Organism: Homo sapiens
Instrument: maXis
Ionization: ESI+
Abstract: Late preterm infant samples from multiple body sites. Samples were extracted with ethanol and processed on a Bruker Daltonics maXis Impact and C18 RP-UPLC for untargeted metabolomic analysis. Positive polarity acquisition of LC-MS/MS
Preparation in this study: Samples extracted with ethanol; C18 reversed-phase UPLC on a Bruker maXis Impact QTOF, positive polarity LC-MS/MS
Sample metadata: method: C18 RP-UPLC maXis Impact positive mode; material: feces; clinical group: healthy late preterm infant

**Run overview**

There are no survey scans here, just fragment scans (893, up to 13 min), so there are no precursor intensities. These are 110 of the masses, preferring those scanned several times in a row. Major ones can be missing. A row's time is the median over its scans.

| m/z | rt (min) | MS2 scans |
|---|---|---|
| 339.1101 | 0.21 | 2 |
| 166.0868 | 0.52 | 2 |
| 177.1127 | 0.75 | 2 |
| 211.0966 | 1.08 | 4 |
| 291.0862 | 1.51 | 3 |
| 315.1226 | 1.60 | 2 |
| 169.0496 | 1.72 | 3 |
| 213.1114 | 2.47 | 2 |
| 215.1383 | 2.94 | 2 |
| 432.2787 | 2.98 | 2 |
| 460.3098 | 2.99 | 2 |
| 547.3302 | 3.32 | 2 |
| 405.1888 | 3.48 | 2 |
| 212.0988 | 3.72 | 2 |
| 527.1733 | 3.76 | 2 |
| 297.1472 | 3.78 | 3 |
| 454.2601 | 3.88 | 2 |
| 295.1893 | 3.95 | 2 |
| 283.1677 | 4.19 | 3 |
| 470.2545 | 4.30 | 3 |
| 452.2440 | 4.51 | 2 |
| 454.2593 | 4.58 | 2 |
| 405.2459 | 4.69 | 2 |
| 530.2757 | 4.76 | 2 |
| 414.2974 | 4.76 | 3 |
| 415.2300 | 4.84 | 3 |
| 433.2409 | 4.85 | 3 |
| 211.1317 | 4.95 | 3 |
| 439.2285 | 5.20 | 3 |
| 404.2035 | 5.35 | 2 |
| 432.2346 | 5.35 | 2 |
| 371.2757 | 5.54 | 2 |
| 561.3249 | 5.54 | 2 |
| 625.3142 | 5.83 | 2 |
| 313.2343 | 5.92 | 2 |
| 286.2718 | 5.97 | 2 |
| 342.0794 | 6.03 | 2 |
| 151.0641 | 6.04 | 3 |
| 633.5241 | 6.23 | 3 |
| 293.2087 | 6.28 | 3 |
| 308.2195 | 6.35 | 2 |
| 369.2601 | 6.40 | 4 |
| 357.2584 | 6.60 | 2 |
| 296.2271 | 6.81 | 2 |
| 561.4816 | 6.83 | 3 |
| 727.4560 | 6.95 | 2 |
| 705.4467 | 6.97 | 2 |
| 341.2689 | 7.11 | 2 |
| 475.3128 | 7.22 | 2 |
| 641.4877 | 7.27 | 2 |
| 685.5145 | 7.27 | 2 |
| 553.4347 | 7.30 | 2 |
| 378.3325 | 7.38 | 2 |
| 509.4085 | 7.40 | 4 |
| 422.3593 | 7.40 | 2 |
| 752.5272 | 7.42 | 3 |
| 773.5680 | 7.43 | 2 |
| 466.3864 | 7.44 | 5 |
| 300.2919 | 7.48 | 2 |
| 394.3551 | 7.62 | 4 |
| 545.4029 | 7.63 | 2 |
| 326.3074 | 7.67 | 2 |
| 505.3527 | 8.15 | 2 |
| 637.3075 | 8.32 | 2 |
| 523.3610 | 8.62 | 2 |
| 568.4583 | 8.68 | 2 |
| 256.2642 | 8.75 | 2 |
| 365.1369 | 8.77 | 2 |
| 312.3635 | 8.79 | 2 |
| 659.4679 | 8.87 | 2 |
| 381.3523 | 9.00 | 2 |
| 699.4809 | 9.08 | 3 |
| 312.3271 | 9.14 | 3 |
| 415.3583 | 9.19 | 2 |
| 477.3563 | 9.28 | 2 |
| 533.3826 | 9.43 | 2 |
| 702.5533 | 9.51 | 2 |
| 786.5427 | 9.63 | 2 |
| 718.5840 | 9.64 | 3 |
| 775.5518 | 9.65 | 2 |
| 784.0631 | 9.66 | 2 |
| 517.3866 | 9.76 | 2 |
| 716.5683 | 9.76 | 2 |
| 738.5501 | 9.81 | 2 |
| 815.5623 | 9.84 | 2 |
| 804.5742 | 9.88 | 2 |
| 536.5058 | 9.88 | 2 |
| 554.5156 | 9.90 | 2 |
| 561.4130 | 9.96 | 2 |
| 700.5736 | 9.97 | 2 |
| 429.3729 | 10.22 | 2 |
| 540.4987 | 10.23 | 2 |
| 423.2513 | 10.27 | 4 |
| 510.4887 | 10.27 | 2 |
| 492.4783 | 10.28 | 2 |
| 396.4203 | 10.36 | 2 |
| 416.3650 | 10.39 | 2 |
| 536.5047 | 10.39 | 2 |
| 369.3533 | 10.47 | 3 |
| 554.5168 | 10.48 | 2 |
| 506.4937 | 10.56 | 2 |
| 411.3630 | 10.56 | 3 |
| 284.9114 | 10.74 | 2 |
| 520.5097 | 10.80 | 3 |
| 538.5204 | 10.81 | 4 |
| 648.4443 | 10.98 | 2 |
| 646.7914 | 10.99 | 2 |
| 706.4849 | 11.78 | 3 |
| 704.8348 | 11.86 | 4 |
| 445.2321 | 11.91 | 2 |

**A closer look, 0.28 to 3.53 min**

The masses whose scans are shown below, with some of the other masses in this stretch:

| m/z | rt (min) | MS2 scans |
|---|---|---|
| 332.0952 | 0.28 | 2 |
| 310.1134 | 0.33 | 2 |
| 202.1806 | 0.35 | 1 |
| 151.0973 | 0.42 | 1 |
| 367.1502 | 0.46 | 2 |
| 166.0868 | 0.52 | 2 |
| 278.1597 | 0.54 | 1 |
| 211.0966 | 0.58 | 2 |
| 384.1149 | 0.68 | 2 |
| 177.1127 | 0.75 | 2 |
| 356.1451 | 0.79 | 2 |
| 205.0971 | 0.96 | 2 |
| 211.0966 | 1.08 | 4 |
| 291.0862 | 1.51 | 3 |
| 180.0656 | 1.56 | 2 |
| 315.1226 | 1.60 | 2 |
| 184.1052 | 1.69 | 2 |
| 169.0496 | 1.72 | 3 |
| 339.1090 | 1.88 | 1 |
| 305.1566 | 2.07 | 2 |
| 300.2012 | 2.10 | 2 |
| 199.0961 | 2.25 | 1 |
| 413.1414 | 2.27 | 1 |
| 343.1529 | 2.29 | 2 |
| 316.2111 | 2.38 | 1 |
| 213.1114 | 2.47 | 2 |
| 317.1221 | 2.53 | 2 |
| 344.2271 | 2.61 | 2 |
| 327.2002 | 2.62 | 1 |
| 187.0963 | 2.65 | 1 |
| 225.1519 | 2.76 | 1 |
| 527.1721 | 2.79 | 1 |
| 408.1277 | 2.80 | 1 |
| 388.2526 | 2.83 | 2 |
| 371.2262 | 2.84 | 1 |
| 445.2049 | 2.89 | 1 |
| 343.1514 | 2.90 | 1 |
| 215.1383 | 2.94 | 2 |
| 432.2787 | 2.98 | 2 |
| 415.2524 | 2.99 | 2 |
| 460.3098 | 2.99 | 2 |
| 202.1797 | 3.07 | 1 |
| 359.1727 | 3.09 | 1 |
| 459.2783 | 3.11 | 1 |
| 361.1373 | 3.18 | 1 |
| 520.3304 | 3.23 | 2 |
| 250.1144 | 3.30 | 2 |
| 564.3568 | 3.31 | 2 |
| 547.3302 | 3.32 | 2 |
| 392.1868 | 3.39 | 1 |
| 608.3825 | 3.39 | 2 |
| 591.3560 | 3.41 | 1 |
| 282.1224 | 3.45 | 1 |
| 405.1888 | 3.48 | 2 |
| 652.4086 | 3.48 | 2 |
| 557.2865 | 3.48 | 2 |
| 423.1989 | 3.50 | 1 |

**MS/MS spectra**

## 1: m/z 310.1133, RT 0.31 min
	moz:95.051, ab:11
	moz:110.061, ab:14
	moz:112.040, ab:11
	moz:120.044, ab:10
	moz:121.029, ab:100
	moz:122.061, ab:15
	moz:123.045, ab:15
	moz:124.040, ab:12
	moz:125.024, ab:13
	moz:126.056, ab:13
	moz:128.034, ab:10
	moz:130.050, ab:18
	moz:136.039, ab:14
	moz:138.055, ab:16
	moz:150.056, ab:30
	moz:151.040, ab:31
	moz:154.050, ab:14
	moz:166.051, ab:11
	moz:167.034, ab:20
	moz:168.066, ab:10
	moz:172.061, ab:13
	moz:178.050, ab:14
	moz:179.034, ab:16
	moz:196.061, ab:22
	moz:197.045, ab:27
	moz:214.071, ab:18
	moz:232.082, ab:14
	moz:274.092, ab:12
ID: C11H20NO9+; most likely C11H19NO9 as [M+H]+. No structure assigned. Likely class: Organooxygen compounds.
Peak formulas, by exact mass: 274.092 C11H16NO7+ loss of 2 H2O | 232.082 C9H14NO6+ loss of C2H6O3 | 214.071 C9H12NO5+ | 197.045 C9H9O5+ | 196.061 C9H10NO4+ | 179.034 C9H7O4+ | 178.050 C9H8NO3+ | 172.061 C7H10NO4+ | 168.066 C8H10NO3+ | 167.034 C8H7O4+ | 166.051 C8H8NO3+ | 154.050 C7H8NO3+ | 151.040 C8H7O3+ | 150.056 C8H8NO2+ | 138.055 C7H8NO2+ | 136.039 C7H6NO2+ | 130.050 C5H8NO3+ | 128.034 C5H6NO3+ | 126.056 C6H8NO2+ | 125.024 C6H5O3+ | 124.040 C6H6NO2+ | 123.045 C7H7O2+ | 122.061 C7H8NO+ | 121.029 C7H5O2+ | 120.044 C7H6NO+ | 112.040 C5H6NO2+ | 110.061 C6H8NO+ | 95.051 C6H7O+

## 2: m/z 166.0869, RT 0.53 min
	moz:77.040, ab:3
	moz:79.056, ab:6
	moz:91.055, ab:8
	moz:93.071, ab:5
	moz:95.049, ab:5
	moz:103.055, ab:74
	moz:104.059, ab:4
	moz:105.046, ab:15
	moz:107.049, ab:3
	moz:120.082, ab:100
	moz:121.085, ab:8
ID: Best structure, with high confidence: Phenylalanine, NC(Cc1ccccc1)C(=O)O (C9H11NO2, [M+H]+). Likely class: Carboxylic acids and derivatives.
Peak formulas, by exact mass: 120.082 C8H10N+ phenylalanine immonium | 103.055 C8H7+ loss of CH5NO2 | 95.049 C6H7O+ loss of C3H5NO | 93.071 C7H9+ (piece *Cc1ccccc1) | 91.055 C7H7+ benzyl/tropylium | 79.056 C6H7+ (piece *c1ccccc1)
Possible structures for C9H11NO2 [M+H]+ (probability): Phenylalanine, NC(Cc1ccccc1)C(=O)O (0.94) | not listed (0.06)

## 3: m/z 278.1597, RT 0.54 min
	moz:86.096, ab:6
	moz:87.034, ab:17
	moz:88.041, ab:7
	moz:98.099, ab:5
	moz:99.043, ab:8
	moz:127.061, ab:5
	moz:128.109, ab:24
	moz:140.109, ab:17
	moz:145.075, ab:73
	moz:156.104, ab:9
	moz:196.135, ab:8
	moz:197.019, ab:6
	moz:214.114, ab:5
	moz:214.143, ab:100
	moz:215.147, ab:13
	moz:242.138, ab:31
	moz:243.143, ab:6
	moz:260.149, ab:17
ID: C12H24NO6+; most likely C12H23NO6 as [M+H]+. No structure assigned.
Peak formulas, by exact mass: 260.149 C12H22NO5+ loss of H2O | 242.138 C12H20NO4+ loss of 2 H2O | 214.143 C11H20NO3+ loss of CH2O2 + H2O | 196.135 C11H18NO2+ | 156.104 C8H14NO2+ | 140.109 C8H14NO+ | 128.109 C7H14NO+ | 99.043 C5H7O2+ | 86.096 C5H12N+

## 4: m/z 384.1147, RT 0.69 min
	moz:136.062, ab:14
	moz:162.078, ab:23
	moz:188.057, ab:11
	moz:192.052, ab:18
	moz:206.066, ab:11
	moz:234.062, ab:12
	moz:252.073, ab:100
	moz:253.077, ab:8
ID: Best structure, with high confidence: S-N6-succinyladenosine, O=C(O)CC(Nc1ncnc2c1ncn2C1OC(CO)C(O)C1O)C(=O)O (C14H17N5O8, [M+H]+). Likely class: Purine nucleosides.
Peak formulas, by exact mass: 252.073 C9H10N5O4+ (piece *n1cnc2c(NC(CC(=O)O)C(=O)O)ncnc21) | 162.078 C7H8N5+
Possible structures for C14H17N5O8 [M+H]+ (probability): S-N6-succinyladenosine, O=C(O)CC(Nc1ncnc2c1ncn2C1OC(CO)C(O)C1O)C(=O)O (0.97) | not listed (0.03)

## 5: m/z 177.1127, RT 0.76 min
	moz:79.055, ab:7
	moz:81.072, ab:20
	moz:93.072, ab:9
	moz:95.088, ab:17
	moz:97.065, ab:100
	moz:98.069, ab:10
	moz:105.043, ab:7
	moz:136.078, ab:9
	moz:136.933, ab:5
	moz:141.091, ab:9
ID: C8H17O4+; most likely C8H16O4 as [M+H]+. No structure assigned.
Peak formulas, by exact mass: 141.091 C8H13O2+ loss of 2 H2O | 97.065 C6H9O+ | 93.072 C7H9+ | 81.072 C6H9+ | 79.055 C6H7+
Possible structures for C8H16O4 [M+H]+ (probability): CC(O)C1(O)CCC(O)OC1C (in silico) (0.14) | 2,4,6-trimethyloxane-3,4,5-triol, CC1OC(C)C(O)C(C)(O)C1O (0.10) | not listed (0.76)

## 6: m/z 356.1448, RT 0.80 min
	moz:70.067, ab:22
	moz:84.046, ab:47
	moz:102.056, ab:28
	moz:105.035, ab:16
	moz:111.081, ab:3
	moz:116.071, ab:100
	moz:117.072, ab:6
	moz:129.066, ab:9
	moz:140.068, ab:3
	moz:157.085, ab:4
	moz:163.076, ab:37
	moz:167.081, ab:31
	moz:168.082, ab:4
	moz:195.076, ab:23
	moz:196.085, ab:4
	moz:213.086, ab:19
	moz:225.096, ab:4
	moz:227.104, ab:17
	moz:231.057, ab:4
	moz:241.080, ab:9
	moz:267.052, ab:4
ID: Composition C15H22N3O7+; not identified further.
Peak formulas, by exact mass: 241.080 C10H13N2O5+ | 227.104 C10H15N2O4+ | 213.086 C9H13N2O4+ | 195.076 C9H11N2O3+ | 168.082 C12H10N+ | 167.081 C8H11N2O2+ | 163.076 C10H11O2+ | 129.066 C5H9N2O2+ | 116.071 C5H10NO2+ | 105.035 C7H5O+ | 102.056 C4H8NO2+ | 84.046 C4H6NO+ | 70.067 C4H8N+
Possible structures (probability): Glu-Glu-Pro, NC(CCC(=O)O)C(=O)NC(CCC(=O)O)C(=O)N1CCCC1C(=O)O as [M+H-H2O]+ (0.19) | O=C(O)CCC(NC(=O)C1CCC(=O)N1)C(=O)N1CCCC1C(=O)O as [M+H]+ (in silico) (0.15) | not listed (0.66)

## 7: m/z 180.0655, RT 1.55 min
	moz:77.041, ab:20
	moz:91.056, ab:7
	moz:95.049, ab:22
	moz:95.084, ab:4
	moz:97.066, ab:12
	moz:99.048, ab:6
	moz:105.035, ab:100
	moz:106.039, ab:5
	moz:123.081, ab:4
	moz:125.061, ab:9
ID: Composition C9H10NO3+; not identified further. Likely class: Benzene and substituted derivatives.
Peak formulas, by exact mass: 125.061 C7H9O2+ loss of C2HNO | 105.035 C7H5O+ loss of C2H5NO2 | 97.066 C6H9O+ loss of C3HNO2 | 95.049 C6H7O+ loss of C3H3NO2 | 91.056 C7H7+ loss of C2H3NO3

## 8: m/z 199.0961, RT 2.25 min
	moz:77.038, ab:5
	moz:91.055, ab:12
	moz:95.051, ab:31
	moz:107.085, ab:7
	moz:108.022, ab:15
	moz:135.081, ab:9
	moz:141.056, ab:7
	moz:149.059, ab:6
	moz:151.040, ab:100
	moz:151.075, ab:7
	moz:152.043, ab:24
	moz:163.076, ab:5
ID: C10H15O4+; most likely C10H14O4 as [M+H]+. No structure assigned.
Peak formulas, by exact mass: 163.076 C10H11O2+ loss of 2 H2O | 151.075 C9H11O2+ loss of CH4O2 | 151.040 C8H7O3+ | 149.059 C9H9O2+ | 141.056 C7H9O3+ loss of C3H6O | 135.081 C9H11O+ loss of CH2O2 + H2O | 107.085 C8H11+ loss of C2H4O4 | 95.051 C6H7O+ | 91.055 C7H7+ | 77.038 C6H5+

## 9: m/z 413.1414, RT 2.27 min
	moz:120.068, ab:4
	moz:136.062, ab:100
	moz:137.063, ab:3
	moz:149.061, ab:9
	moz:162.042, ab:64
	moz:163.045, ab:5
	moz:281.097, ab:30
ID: Likely N6-Threonylcarbamoyladenosine, CC(O)C(NC(=O)Nc1ncnc2c1ncn2C1OC(CO)C(O)C1O)C(=O)O (C15H20N6O8, [M+H]+). Likely class: Purine nucleosides.
Peak formulas, by exact mass: 149.061 C9H9O2+
Possible structures for C15H20N6O8 [M+H]+ (probability): N6-Threonylcarbamoyladenosine, CC(O)C(NC(=O)Nc1ncnc2c1ncn2C1OC(CO)C(O)C1O)C(=O)O (0.75) | not listed (0.25)

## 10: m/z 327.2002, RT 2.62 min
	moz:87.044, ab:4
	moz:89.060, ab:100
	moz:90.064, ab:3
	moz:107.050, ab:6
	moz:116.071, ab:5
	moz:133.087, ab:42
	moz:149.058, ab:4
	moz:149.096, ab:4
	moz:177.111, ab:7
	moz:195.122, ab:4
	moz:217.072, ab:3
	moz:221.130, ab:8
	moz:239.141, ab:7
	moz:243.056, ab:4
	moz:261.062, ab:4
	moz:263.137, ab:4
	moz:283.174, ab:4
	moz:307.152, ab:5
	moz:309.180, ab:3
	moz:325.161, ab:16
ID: Best structure, with high confidence: heptaethylene glycol, OCCOCCOCCOCCOCCOCCOCCO (C14H30O8, [M+H]+).
Peak formulas, by exact mass: 283.174 C12H27O7+ loss of C2H4O | 177.111 C8H17O4+ (piece *CCOCCOCCOCCO) | 149.096 C10H13O+ | 133.087 C6H13O3+ (piece *CCOCCOCCO) | 107.050 C7H7O+ | 89.060 C4H9O2+ (piece *CCOCCO)
Possible structures for C14H30O8 [M+H]+ (probability): heptaethylene glycol, OCCOCCOCCOCCOCCOCCOCCO (0.94) | not listed (0.06)

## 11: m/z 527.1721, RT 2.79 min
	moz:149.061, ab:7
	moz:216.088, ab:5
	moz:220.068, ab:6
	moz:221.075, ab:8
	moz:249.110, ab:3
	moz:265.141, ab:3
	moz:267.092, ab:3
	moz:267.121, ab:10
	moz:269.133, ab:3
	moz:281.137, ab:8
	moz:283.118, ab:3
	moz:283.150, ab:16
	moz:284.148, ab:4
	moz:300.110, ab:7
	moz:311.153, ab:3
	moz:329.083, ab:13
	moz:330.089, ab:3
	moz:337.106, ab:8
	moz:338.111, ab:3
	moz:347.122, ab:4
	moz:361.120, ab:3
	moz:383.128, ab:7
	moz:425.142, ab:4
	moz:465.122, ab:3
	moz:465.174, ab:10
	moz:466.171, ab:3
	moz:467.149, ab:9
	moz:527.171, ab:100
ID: C22H32NaO13+; most likely C22H32O13 as [M+Na]+. No structure assigned. Likely class: Saccharolipids.
Peak formulas, by exact mass: 527.171 C22H32NaO13+ (precursor) | 467.149 C20H28NaO11+ loss of C2H4O2 | 465.174 C21H30NaO10+ loss of CH2O3 | 383.128 C16H24NaO9+ | 337.106 C20H17O5+ | 329.083 C12H18NaO9+ | 311.153 C16H23O6+ | 149.061 C9H9O2+
Possible structures for C22H32O13 [M+Na]+ (probability): COc1cc(CC(O)CO)ccc1OC1OC(COC(=O)CC(C)(O)CC(=O)O)C(O)C(O)C1O (in silico) (0.17) | not listed (0.83)

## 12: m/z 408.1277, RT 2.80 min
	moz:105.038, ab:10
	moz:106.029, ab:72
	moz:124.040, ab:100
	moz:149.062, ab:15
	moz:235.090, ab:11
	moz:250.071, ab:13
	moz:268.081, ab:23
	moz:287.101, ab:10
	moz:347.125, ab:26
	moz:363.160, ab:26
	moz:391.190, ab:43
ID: C19H22NO9+; most likely C19H21NO9 as [M+H]+. No structure assigned. Likely class: Organooxygen compounds.
Peak formulas, by exact mass: 268.081 C12H14NO6+ | 250.071 C12H12NO5+ | 149.062 C9H9O2+ | 124.040 C6H6NO2+ | 106.029 C6H4NO+

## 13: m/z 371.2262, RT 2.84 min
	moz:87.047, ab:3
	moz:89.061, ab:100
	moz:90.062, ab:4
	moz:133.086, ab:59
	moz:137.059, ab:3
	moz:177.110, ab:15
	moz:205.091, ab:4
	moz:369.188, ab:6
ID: Best structure, with high confidence: Octaethylene glycol, OCCOCCOCCOCCOCCOCCOCCOCCO (C16H34O9, [M+H]+). Likely class: Organooxygen compounds.
Peak formulas, by exact mass: 177.110 C8H17O4+ (piece *CCOCCOCCOCCO) | 133.086 C6H13O3+ (piece *CCOCCOCCO) | 89.061 C4H9O2+ (piece *CCOCCO)
Possible structures for C16H34O9 [M+H]+ (probability): Octaethylene glycol, OCCOCCOCCOCCOCCOCCOCCOCCO (0.91) | not listed (0.09)

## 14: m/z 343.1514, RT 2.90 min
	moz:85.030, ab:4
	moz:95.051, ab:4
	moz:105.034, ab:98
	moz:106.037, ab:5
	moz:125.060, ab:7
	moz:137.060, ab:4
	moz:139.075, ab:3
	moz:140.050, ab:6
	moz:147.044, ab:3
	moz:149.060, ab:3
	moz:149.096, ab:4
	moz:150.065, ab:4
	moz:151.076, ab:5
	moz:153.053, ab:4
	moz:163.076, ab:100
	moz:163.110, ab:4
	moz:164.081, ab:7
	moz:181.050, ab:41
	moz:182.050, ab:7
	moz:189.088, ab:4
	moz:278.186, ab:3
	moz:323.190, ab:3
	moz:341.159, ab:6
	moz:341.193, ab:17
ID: Composition C20H23O5+; not identified further. Likely class: Benzene and substituted derivatives.
Peak formulas, by exact mass: 181.050 C9H9O4+ | 163.076 C10H11O2+ | 151.076 C9H11O2+ | 137.060 C8H9O2+ | 125.060 C7H9O2+ | 105.034 C7H5O+

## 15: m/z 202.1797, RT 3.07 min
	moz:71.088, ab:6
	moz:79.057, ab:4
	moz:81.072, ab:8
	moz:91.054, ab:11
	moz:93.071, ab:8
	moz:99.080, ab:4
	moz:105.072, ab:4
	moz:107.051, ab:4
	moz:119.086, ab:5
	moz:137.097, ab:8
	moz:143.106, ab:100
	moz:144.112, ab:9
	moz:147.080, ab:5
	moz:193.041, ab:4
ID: Composition C11H24NO2+; not identified further. Likely class: Organonitrogen compounds.
Peak formulas, by exact mass: 143.106 C8H15O2+ loss of C3H9N | 99.080 C6H11O+ | 93.071 C7H9+ | 91.054 C7H7+
Possible structures for C11H24NO2 [M]+ (probability): Hexanoylcholine, CCCCCC(=O)OCC[N+](C)(C)C (0.18) | 2-(2,3-dimethylbutanoyloxy)ethyl-trimethylazanium, CC(C)C(C)C(=O)OCC[N+](C)(C)C (0.05) | CCC(C)CC(=O)OCC[N+](C)(C)C (in silico) (0.03) | not listed (0.74)

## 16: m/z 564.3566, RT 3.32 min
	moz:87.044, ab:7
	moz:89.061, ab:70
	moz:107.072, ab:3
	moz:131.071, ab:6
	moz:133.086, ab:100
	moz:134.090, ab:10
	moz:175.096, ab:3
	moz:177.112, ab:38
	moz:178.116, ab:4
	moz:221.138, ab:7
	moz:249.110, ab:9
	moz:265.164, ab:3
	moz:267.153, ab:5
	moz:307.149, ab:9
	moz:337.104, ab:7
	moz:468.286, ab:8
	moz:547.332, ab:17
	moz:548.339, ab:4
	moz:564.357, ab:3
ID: Best structure, with high confidence: dodecaethylene glycol, OCCOCCOCCOCCOCCOCCOCCOCCOCCOCCOCCOCCO (C24H50O13, [M+NH4]+).
Peak formulas, by exact mass: 564.357 C24H54NO13+ (precursor) | 547.332 C24H51O13+ loss of NH3 | 468.286 C21H42NO10+ | 249.110 C14H17O4+ | 221.138 C10H21O5+ (piece *CCOCCOCCOCCOCCO) | 177.112 C8H17O4+ (piece *CCOCCOCCOCCO) | 133.086 C6H13O3+ (piece *CCOCCOCCO) | 131.071 C6H11O3+ | 89.061 C4H9O2+ (piece *CCOCCO) | 87.044 C4H7O2+
Possible structures for C24H50O13 [M+NH4]+ (probability): dodecaethylene glycol, OCCOCCOCCOCCOCCOCCOCCOCCOCCOCCOCCOCCO (0.94) | not listed (0.06)

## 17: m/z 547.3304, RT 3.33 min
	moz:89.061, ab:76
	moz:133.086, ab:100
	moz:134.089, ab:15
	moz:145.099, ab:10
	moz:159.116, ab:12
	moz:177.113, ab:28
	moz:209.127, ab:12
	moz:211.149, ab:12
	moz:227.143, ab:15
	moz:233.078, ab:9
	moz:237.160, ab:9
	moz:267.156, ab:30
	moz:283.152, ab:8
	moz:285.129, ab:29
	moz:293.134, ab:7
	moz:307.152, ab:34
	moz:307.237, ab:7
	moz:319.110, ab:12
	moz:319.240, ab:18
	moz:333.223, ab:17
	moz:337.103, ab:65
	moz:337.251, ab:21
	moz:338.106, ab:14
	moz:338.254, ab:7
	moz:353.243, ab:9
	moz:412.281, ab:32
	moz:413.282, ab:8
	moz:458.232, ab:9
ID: Appears at about the same time as scan 16, and the two masses fit one molecule, C24H50O13, as [M+NH4]+ there and [M+H]+ here. Likely dodecaethylene glycol, OCCOCCOCCOCCOCCOCCOCCOCCOCCOCCOCCOCCO (C24H50O13, [M+H]+).
Peak formulas, by exact mass: 283.152 C15H23O5+ | 267.156 C15H23O4+ | 233.078 C13H13O4+ | 227.143 C16H19O+ | 211.149 C16H19+ | 177.113 C8H17O4+ (piece *CCOCCOCCOCCO) | 159.116 C12H15+ | 133.086 C6H13O3+ (piece *CCOCCOCCO) | 89.061 C4H9O2+ (piece *CCOCCO)
Possible structures for C24H50O13 [M+H]+ (probability): dodecaethylene glycol, OCCOCCOCCOCCOCCOCCOCCOCCOCCOCCOCCOCCO (0.81) | not listed (0.19)

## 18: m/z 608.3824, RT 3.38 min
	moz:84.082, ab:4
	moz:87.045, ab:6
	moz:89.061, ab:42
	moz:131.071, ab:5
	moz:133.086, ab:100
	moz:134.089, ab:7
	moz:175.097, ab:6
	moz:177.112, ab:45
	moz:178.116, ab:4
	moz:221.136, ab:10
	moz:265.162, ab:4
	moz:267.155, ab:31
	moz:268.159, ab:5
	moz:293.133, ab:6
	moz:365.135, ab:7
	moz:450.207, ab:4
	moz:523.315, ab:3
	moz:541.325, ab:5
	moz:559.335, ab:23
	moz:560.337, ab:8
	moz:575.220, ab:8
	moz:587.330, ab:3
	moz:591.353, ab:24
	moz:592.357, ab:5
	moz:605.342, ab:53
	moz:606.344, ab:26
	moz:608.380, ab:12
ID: Best structure, with high confidence: HO-PEG13-OH, OCCOCCOCCOCCOCCOCCOCCOCCOCCOCCOCCOCCOCCO (C26H54O14, [M+NH4]+). Likely class: Organooxygen compounds.
Peak formulas, by exact mass: 608.380 C26H58NO14+ (precursor) | 591.353 C26H55O14+ loss of NH3 | 559.335 C25H51O13+ | 541.325 C25H49O12+ | 265.162 C12H25O6+ (piece *CCOCCOCCOCCOCCOCCO) | 221.136 C10H21O5+ (piece *CCOCCOCCOCCOCCO) | 177.112 C8H17O4+ (piece *CCOCCOCCOCCO) | 175.097 C8H15O4+ | 133.086 C6H13O3+ (piece *CCOCCOCCO) | 131.071 C6H11O3+ | 89.061 C4H9O2+ (piece *CCOCCO) | 87.045 C4H7O2+
Possible structures for C26H54O14 [M+NH4]+ (probability): HO-PEG13-OH, OCCOCCOCCOCCOCCOCCOCCOCCOCCOCCOCCOCCOCCO (1.00) | not listed (0.00)

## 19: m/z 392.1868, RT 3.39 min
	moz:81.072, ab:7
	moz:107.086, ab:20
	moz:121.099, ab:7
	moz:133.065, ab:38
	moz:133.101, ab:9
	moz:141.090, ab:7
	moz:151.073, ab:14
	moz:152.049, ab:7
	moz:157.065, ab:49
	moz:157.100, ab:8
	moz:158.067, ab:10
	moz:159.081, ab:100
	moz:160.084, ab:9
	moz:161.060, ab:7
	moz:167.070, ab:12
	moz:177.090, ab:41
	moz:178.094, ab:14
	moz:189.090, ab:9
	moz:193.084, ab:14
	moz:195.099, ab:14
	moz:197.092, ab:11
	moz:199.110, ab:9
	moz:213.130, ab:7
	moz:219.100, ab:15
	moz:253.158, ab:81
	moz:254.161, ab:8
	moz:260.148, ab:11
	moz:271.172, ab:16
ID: C21H30NO4S+; most likely C21H29NO4S as [M+H]+. No structure assigned.
Peak formulas, by exact mass: 260.148 C16H22NS+ | 253.158 C18H21O+ | 219.100 C13H15O3+ | 199.110 C14H15O+ | 189.090 C12H13O2+ | 177.090 C11H13O2+ | 167.070 C9H11O3+ | 161.060 C10H9O2+ | 159.081 C11H11O+ | 157.100 C12H13+ | 157.065 C11H9O+ | 152.049 C11H6N+ | 141.090 C8H13O2+ | 133.101 C10H13+ | 133.065 C9H9O+ | 107.086 C8H11+
Possible structures for C21H29NO4S [M+H]+ (probability): CC12CCC3c4ccc(O)cc4C(SCC(N)C(=O)O)CC3C1CCC2O (in silico) (0.11) | not listed (0.89)

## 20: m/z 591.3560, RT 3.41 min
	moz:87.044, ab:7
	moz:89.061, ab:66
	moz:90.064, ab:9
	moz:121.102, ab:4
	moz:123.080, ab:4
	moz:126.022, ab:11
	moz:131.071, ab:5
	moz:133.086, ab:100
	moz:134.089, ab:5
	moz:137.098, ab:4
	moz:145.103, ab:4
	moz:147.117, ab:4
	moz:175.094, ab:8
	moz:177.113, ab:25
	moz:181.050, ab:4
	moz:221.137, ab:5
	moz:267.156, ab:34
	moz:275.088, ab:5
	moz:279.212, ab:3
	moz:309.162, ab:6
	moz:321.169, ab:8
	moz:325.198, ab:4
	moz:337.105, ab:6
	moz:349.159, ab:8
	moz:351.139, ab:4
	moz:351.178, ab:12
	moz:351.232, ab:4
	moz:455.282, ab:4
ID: Elutes with scan 18, and the two masses fit one molecule, C26H54O14, as [M+NH4]+ there and [M+H]+ here. Likely HO-PEG13-OH, OCCOCCOCCOCCOCCOCCOCCOCCOCCOCCOCCOCCOCCO (C26H54O14, [M+H]+). Likely class: Organooxygen compounds.
Peak formulas, by exact mass: 455.282 C21H43O10+ | 321.169 C18H25O5+ | 309.162 C24H21+ | 221.137 C10H21O5+ (piece *CCOCCOCCOCCOCCO) | 177.113 C8H17O4+ (piece *CCOCCOCCOCCO) | 133.086 C6H13O3+ (piece *CCOCCOCCO) | 131.071 C6H11O3+ | 121.102 C9H13+ | 89.061 C4H9O2+ (piece *CCOCCO) | 87.044 C4H7O2+
Possible structures for C26H54O14 [M+H]+ (probability): HO-PEG13-OH, OCCOCCOCCOCCOCCOCCOCCOCCOCCOCCOCCOCCOCCO (0.74) | not listed (0.26)

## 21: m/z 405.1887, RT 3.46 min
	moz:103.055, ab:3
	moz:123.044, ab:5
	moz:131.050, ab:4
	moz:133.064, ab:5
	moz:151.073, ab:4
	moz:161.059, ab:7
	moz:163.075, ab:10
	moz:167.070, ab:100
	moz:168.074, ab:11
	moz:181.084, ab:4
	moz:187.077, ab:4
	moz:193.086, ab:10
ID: Composition C22H29O7+; not identified further.
Peak formulas, by exact mass: 193.086 C11H13O3+ | 167.070 C9H11O3+ | 163.075 C10H11O2+ | 161.059 C10H9O2+ | 133.064 C9H9O+ | 131.050 C9H7O+ | 123.044 C7H7O2+

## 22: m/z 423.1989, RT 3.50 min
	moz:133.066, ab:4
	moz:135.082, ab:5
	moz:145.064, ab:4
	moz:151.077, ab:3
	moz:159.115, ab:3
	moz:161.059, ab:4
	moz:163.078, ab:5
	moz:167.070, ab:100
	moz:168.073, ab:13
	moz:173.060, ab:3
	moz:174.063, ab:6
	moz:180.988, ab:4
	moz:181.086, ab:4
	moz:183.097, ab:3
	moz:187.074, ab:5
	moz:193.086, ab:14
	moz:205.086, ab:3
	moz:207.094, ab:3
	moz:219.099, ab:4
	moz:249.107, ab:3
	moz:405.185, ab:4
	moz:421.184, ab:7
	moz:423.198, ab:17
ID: Tentatively 5,5'-Dimethoxysecoisolariciresinol, COc1cc(CC(CO)C(CO)Cc2cc(OC)c(O)c(OC)c2)cc(OC)c1O (C22H30O8, [M+H]+).
Peak formulas, by exact mass: 423.198 C22H31O8+ (precursor) | 193.086 C11H13O3+ | 187.074 C12H11O2+ | 167.070 C9H11O3+ | 135.082 C9H11O+
Possible structures for C22H30O8 [M+H]+ (probability): 5,5'-Dimethoxysecoisolariciresinol, COc1cc(CC(CO)C(CO)Cc2cc(OC)c(O)c(OC)c2)cc(OC)c1O (0.55) | COc1cc(CC(O)C(O)CC(O)CCc2cc(OC)c(O)c(OC)c2)ccc1O (0.04) | not listed (0.41)

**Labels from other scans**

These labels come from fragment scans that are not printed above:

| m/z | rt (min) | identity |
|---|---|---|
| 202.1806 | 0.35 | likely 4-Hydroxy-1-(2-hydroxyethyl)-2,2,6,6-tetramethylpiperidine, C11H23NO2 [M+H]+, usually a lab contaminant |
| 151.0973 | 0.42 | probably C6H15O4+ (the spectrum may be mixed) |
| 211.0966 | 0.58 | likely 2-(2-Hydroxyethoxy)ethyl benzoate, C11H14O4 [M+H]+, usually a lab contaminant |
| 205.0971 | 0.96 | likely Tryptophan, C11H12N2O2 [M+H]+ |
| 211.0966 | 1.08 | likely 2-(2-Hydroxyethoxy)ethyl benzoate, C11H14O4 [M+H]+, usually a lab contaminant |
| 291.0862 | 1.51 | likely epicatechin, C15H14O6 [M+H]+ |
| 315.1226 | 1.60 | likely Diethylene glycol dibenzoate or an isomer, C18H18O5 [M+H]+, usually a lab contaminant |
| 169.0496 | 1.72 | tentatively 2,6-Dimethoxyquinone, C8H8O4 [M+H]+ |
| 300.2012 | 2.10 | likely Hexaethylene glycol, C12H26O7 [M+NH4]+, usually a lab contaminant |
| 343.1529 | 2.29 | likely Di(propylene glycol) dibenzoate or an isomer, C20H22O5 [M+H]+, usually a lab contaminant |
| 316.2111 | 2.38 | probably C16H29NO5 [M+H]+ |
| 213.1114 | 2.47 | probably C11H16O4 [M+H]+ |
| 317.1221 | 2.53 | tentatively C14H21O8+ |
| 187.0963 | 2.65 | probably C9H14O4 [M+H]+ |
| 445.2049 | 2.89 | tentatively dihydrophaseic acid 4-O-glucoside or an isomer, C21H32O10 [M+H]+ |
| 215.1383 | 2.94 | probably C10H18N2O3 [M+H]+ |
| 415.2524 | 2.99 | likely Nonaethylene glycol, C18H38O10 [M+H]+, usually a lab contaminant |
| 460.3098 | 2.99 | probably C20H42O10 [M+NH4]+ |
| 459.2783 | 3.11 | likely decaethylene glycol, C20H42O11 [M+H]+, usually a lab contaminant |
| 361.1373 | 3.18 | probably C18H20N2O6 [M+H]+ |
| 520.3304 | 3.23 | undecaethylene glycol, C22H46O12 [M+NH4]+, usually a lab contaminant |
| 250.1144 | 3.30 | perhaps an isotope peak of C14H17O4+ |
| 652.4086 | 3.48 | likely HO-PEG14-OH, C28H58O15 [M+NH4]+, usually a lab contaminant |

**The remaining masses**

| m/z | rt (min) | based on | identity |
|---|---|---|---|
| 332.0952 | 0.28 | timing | probably [M+Na]+ of the molecule that gives 310.1134 (C11H19NO9) |
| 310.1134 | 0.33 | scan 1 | probably C11H19NO9 [M+H]+ |
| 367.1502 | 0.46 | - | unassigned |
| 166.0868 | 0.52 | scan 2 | Phenylalanine, C9H11NO2 [M+H]+ |
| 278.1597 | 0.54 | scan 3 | probably C12H23NO6 [M+H]+ |
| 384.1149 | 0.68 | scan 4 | S-N6-succinyladenosine, C14H17N5O8 [M+H]+ |
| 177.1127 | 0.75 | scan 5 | probably C8H16O4 [M+H]+ |
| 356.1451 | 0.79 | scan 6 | C15H22N3O7+ |
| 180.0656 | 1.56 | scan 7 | C9H10NO3+ |
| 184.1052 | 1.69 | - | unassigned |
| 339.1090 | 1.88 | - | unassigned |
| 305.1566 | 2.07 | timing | probably [M+Na]+ of the molecule that gives 300.2012 (likely Hexaethylene glycol), usually a lab contaminant |
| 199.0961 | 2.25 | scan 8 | probably C10H14O4 [M+H]+ |
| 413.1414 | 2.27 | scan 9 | likely N6-Threonylcarbamoyladenosine, C15H20N6O8 [M+H]+ |
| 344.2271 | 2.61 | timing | probably [M+NH4]+ of the molecule that gives 327.2002 (heptaethylene glycol), usually a lab contaminant |
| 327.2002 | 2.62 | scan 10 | heptaethylene glycol, C14H30O8 [M+H]+, usually a lab contaminant |
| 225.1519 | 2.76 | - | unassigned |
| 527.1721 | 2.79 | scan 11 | probably C22H32O13 [M+Na]+ |
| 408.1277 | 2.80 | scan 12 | probably C19H21NO9 [M+H]+ |
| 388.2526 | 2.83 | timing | probably [M+NH4]+ of the molecule that gives 371.2262 (Octaethylene glycol), usually a lab contaminant |
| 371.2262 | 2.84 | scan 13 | Octaethylene glycol, C16H34O9 [M+H]+, usually a lab contaminant |
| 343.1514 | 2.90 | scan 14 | C20H23O5+ |
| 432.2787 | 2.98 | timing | probably [M+NH4]+ of the molecule that gives 415.2524 (likely Nonaethylene glycol), usually a lab contaminant |
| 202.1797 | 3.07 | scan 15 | C11H24NO2+ |
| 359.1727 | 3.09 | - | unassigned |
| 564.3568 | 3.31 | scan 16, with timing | probably [M+NH4]+ of the molecule that gives 547.3302 (likely dodecaethylene glycol), usually a lab contaminant |
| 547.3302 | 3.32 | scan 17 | likely dodecaethylene glycol, C24H50O13 [M+H]+, usually a lab contaminant |
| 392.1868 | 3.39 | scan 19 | probably C21H29NO4S [M+H]+ |
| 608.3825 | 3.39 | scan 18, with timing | probably [M+NH4]+ of the molecule that gives 591.3560 (likely HO-PEG13-OH), usually a lab contaminant |
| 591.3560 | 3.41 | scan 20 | likely HO-PEG13-OH, C26H54O14 [M+H]+, usually a lab contaminant |
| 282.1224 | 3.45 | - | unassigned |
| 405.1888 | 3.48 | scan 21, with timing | probably [M+H-H2O]+ of the molecule that gives 423.1989 (tentatively 5,5'-Dimethoxysecoisolariciresinol) |
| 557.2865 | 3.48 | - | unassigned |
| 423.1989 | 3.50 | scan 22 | tentatively 5,5'-Dimethoxysecoisolariciresinol, C22H30O8 [M+H]+ |

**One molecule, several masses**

- At 0.33 min, 2 masses probably come from one molecule, C11H19NO9: 310.1134 [M+H]+ and 332.0952 [M+Na]+.
- At 2.10 min, 2 masses probably come from one molecule, likely Hexaethylene glycol (C12H26O7), usually a lab contaminant: 300.2012 [M+NH4]+ and 305.1566 [M+Na]+.
- At 2.62 min, 2 masses probably come from one molecule, heptaethylene glycol (C14H30O8), usually a lab contaminant: 327.2002 [M+H]+ and 344.2271 [M+NH4]+.
- At 2.84 min, 2 masses probably come from one molecule, Octaethylene glycol (C16H34O9), usually a lab contaminant: 371.2262 [M+H]+ and 388.2526 [M+NH4]+.
- At 2.99 min, 2 masses probably come from one molecule, likely Nonaethylene glycol (C18H38O10), usually a lab contaminant: 415.2524 [M+H]+ and 432.2787 [M+NH4]+.
- At 3.32 min, 2 masses probably come from one molecule, likely dodecaethylene glycol (C24H50O13), usually a lab contaminant: 547.3302 [M+H]+ and 564.3568 [M+NH4]+.
- At 3.41 min, 2 masses probably come from one molecule, likely HO-PEG13-OH (C26H54O14), usually a lab contaminant: 591.3560 [M+H]+ and 608.3825 [M+NH4]+.
- At 3.50 min, 2 masses probably come from one molecule, tentatively 5,5'-Dimethoxysecoisolariciresinol (C22H30O8): 423.1989 [M+H]+ and 405.1888 [M+H-H2O]+.